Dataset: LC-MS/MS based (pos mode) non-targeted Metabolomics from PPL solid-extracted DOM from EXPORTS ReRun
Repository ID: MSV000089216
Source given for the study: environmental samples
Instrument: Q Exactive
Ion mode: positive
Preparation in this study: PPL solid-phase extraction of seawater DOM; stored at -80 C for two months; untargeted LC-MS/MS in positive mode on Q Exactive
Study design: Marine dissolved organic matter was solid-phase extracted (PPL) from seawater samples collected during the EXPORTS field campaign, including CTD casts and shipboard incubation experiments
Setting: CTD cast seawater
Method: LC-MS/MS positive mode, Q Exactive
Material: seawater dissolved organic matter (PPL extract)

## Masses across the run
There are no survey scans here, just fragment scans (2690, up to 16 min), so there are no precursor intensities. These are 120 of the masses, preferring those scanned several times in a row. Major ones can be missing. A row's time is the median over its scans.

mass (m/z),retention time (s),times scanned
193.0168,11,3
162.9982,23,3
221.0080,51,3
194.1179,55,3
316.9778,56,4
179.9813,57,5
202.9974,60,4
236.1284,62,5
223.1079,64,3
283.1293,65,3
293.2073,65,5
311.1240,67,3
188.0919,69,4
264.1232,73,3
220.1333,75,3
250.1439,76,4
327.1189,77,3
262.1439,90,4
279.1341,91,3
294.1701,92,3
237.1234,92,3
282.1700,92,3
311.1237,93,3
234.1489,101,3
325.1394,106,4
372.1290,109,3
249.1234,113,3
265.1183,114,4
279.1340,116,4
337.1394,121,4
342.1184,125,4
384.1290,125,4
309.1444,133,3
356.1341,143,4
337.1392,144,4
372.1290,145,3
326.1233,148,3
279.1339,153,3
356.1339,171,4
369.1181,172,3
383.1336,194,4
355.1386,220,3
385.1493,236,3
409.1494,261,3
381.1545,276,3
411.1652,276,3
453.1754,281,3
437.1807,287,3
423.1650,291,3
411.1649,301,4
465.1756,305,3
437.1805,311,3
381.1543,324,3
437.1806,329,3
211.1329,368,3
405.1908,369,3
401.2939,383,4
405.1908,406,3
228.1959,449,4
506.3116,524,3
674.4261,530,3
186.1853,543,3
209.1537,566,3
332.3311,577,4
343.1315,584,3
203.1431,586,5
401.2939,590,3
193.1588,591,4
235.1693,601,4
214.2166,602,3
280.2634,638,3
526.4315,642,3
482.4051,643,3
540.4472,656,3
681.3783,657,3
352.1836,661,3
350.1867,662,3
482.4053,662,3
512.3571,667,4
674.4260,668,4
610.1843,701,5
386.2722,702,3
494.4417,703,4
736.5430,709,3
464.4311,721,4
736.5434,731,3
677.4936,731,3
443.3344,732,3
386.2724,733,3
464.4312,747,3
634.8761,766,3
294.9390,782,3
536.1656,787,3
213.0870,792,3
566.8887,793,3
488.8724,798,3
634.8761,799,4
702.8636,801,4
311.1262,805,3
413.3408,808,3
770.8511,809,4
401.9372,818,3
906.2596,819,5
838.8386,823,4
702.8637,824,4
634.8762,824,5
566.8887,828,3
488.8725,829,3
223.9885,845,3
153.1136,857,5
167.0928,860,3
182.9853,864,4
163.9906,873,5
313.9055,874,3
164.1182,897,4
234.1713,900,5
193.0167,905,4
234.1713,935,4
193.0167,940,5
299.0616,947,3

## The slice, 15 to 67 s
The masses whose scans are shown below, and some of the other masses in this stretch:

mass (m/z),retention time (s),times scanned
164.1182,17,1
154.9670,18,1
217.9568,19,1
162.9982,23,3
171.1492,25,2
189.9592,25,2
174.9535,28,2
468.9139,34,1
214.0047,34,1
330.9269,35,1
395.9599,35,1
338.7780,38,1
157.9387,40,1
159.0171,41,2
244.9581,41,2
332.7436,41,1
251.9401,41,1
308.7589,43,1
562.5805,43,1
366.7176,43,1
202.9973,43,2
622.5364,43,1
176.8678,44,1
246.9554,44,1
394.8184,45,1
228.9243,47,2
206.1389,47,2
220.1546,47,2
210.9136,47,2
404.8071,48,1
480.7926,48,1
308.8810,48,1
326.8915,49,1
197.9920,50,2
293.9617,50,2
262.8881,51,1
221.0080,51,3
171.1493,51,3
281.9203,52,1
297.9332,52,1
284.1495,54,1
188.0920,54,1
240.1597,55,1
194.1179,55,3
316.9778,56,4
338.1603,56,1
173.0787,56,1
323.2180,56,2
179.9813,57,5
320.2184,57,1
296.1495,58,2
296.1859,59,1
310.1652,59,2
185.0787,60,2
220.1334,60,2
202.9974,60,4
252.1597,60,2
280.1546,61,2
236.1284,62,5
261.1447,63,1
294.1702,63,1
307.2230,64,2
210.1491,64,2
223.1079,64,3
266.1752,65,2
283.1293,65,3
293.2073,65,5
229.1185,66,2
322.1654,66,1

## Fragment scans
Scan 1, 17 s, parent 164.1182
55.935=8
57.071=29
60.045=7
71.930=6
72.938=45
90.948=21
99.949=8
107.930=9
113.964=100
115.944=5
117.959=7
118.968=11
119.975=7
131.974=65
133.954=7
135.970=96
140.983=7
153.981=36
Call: The ion is C9H14N3+. This scan alone may not settle the call. Some main peaks are unassigned, so the spectrum may be mixed.

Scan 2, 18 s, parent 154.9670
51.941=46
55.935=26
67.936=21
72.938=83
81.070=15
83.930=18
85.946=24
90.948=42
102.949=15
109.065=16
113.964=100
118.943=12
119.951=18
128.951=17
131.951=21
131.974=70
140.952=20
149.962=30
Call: Likely inorganic or metal-containing ion. Confidence 0.80.

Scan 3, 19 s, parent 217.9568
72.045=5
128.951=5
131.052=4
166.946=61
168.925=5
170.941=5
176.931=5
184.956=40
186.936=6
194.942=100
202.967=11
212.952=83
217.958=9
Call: Likely inorganic or metal-containing ion. Confidence 0.80.

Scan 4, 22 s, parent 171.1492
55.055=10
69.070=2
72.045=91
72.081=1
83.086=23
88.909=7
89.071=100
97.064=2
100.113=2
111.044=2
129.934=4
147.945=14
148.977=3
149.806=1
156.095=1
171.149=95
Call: Likely formula C9H18N2O ([M+H]+, ion C9H19N2O+). Confidence 0.89.
Chance of each structure for C9H18N2O [M+H]+:
  3-Cyclohexyl-1,1-dimethylurea, CN(C)C(=O)NC1CCCCC1 (0.14)
  other (0.86)
Peak formulas, by exact mass:
  55.055: C4H7+
  72.045: C3H6NO+ (loss of C6H13N)
  83.086: C6H11+ (loss of C3H8N2O)
  89.071: C3H9N2O+ (loss of C6H10)
  171.149: C9H19N2O+ precursor

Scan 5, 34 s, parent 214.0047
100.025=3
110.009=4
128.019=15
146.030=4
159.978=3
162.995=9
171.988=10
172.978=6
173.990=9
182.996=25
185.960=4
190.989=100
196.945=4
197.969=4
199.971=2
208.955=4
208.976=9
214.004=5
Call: Likely inorganic or metal-containing ion. This scan alone may not settle the call. Confidence 0.78.

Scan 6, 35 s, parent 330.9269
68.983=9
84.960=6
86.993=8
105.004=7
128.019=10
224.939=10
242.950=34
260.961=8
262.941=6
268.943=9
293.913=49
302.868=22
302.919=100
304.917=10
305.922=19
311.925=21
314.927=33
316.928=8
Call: Likely inorganic or metal-containing ion. Confidence 0.65.

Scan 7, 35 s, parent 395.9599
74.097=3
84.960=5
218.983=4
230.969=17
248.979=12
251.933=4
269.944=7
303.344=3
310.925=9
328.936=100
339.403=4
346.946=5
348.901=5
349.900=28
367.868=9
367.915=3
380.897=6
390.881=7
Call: Likely inorganic or metal-containing ion. Confidence 0.80.

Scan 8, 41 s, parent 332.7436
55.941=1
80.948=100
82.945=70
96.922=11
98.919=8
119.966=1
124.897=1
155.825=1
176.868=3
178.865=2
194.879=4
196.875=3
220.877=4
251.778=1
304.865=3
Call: Likely inorganic or metal-containing ion. Confidence 0.80.

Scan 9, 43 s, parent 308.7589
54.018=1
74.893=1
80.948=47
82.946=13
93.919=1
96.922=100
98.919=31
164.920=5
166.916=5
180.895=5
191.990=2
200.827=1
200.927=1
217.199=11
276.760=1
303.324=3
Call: Likely inorganic or metal-containing ion. Confidence 0.80.

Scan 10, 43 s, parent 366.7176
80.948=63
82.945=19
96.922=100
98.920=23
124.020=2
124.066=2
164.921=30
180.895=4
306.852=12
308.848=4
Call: Likely inorganic or metal-containing ion. Confidence 0.80.

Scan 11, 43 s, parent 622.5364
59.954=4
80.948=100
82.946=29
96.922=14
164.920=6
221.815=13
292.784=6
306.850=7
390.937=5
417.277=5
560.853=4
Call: Likely inorganic or metal-containing ion. Confidence 0.80.

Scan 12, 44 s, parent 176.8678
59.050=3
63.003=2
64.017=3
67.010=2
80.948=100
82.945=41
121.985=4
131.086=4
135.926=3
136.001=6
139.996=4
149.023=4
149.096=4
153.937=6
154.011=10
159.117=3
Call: Likely inorganic or metal-containing ion. Confidence 0.80.

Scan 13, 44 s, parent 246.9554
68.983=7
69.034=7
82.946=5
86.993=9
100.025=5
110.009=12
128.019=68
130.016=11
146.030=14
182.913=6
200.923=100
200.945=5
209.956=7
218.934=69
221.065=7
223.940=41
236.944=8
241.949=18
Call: Likely inorganic or metal-containing ion. Confidence 0.80.

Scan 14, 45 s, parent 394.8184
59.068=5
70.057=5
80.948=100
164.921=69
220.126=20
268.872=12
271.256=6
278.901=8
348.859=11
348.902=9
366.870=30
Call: Likely inorganic or metal-containing ion. Confidence 0.80.

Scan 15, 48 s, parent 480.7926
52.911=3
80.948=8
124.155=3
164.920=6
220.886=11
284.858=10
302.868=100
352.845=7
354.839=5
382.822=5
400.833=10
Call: Likely inorganic or metal-containing ion. Confidence 0.80.

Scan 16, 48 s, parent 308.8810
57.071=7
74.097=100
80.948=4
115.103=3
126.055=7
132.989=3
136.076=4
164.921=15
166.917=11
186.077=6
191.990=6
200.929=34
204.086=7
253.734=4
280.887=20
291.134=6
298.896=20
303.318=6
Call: Likely inorganic or metal-containing ion. This scan alone may not settle the call. Confidence 0.78.

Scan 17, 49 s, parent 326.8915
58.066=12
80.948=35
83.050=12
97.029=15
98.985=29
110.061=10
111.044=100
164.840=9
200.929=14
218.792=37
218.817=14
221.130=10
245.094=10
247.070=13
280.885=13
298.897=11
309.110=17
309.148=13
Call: Likely inorganic or metal-containing ion. This scan alone may not settle the call. Confidence 0.78.

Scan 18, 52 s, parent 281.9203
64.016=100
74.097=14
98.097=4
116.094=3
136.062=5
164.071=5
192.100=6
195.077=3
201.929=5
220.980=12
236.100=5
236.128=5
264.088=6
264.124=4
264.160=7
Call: Low-mass fragments fit 74.097 C4H12N+.

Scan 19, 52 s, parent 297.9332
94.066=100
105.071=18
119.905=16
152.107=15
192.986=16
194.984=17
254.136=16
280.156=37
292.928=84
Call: Likely inorganic or metal-containing ion. This scan alone may not settle the call. Confidence 0.78.

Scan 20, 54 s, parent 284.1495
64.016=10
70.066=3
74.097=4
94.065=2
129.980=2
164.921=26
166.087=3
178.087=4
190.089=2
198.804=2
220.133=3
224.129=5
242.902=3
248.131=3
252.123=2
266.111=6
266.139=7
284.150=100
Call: Ion formula probably C14H22NO5+. This ion alone may not settle the call.

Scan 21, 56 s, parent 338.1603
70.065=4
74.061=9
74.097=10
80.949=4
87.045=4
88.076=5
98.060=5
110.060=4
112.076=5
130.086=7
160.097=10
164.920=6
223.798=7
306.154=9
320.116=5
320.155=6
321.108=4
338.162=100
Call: Ion formula probably C17H24NO6+. This scan alone may not settle the call. Confidence 0.78.
Chance of each structure for C17H25NO7 [M+H-H2O]+:
  Emiglitate, CCOC(=O)c1ccc(OCCN2CC(O)C(O)C(O)C2CO)cc1 (0.15)
  other (0.85)
Peak formulas, by exact mass:
  70.065: C4H8N+
  74.061: C3H8NO+
  74.097: C4H12N+
  87.045: C4H7O2+
  88.076: C4H10NO+
  98.060: C5H8NO+
  110.060: C6H8NO+
  112.076: C6H10NO+
  130.086: C6H12NO2+
  160.097: C7H14NO3+
  338.162: C17H24NO6+ precursor

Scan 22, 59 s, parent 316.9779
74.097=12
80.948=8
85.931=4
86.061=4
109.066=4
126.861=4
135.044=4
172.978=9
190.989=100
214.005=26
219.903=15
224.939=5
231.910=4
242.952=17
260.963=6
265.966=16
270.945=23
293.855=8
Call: Likely inorganic or metal-containing ion. Confidence 0.80.

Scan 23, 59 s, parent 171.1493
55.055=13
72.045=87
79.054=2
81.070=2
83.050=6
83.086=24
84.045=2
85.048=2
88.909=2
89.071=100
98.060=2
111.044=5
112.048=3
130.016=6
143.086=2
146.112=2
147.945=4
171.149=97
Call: Likely formula C9H18N2O ([M+H]+, ion C9H19N2O+). Confidence 0.88.
Chance of each structure for C9H18N2O [M+H]+:
  3-Cyclohexyl-1,1-dimethylurea, CN(C)C(=O)NC1CCCCC1 (0.14)
  other (0.86)
Peak formulas, by exact mass:
  55.055: C4H7+
  72.045: C3H6NO+ (loss of C6H13N)
  83.050: C5H7O+ (loss of C4H12N2)
  83.086: C6H11+ (loss of C3H8N2O)
  89.071: C3H9N2O+ (loss of C6H10)
  171.149: C9H19N2O+ precursor

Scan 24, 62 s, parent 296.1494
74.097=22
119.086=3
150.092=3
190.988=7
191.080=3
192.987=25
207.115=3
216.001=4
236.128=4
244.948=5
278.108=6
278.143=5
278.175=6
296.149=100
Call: The ion is C15H22NO5+. This ion alone may not settle the call.

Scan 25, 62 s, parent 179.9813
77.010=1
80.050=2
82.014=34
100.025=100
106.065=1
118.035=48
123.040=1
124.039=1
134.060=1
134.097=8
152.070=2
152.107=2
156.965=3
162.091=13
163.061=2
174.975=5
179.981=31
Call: Precursor loses SO3 to 100.025.

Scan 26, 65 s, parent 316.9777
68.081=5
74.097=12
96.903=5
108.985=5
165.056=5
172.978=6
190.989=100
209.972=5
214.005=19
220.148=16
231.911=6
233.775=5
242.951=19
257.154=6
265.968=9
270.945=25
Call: Likely inorganic or metal-containing ion. Confidence 0.80.

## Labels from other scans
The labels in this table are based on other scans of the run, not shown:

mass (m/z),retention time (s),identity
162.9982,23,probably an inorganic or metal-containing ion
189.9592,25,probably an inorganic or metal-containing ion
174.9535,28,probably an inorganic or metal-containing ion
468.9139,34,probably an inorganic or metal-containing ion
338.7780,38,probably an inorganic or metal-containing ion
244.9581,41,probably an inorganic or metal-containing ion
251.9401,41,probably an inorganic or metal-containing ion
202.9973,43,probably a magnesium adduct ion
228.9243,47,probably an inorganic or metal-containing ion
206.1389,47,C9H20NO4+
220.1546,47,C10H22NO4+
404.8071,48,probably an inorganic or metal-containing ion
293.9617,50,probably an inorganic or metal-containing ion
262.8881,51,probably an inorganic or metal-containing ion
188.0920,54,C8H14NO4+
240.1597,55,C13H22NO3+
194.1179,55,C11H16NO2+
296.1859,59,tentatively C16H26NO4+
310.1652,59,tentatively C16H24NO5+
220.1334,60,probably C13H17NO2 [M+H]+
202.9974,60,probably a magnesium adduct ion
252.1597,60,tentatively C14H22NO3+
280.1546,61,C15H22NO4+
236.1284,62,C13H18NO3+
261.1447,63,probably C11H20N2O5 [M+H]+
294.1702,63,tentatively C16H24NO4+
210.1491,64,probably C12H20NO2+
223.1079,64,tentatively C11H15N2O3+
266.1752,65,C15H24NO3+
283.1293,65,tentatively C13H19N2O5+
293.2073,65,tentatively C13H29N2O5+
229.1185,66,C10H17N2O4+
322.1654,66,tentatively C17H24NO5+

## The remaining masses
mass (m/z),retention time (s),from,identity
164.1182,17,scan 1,probably C9H14N3+ (the spectrum may be mixed)
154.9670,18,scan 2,probably an inorganic or metal-containing ion
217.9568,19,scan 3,probably an inorganic or metal-containing ion
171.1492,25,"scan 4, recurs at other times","probably C9H18N2O [M+H]+ (perhaps background, or a peak's tail)"
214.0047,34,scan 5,probably an inorganic or metal-containing ion
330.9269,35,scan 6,probably an inorganic or metal-containing ion
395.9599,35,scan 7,probably an inorganic or metal-containing ion
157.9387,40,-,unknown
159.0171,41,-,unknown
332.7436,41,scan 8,probably an inorganic or metal-containing ion
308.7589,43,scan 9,probably an inorganic or metal-containing ion
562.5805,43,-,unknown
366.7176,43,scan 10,probably an inorganic or metal-containing ion
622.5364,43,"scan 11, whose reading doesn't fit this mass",unknown
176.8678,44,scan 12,probably an inorganic or metal-containing ion
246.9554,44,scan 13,probably an inorganic or metal-containing ion
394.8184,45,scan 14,probably an inorganic or metal-containing ion
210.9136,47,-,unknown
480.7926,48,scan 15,probably an inorganic or metal-containing ion
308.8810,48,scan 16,probably an inorganic or metal-containing ion
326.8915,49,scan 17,probably an inorganic or metal-containing ion
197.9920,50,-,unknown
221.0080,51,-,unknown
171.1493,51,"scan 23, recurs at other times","probably C9H18N2O [M+H]+ (perhaps background, or a peak's tail)"
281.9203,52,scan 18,unknown
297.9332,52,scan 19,probably an inorganic or metal-containing ion
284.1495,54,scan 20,tentatively C14H22NO5+
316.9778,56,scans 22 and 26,probably an inorganic or metal-containing ion
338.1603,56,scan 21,tentatively C17H24NO6+
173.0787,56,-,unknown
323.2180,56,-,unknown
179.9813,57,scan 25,unknown
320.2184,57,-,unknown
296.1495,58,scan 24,probably C15H22NO5+
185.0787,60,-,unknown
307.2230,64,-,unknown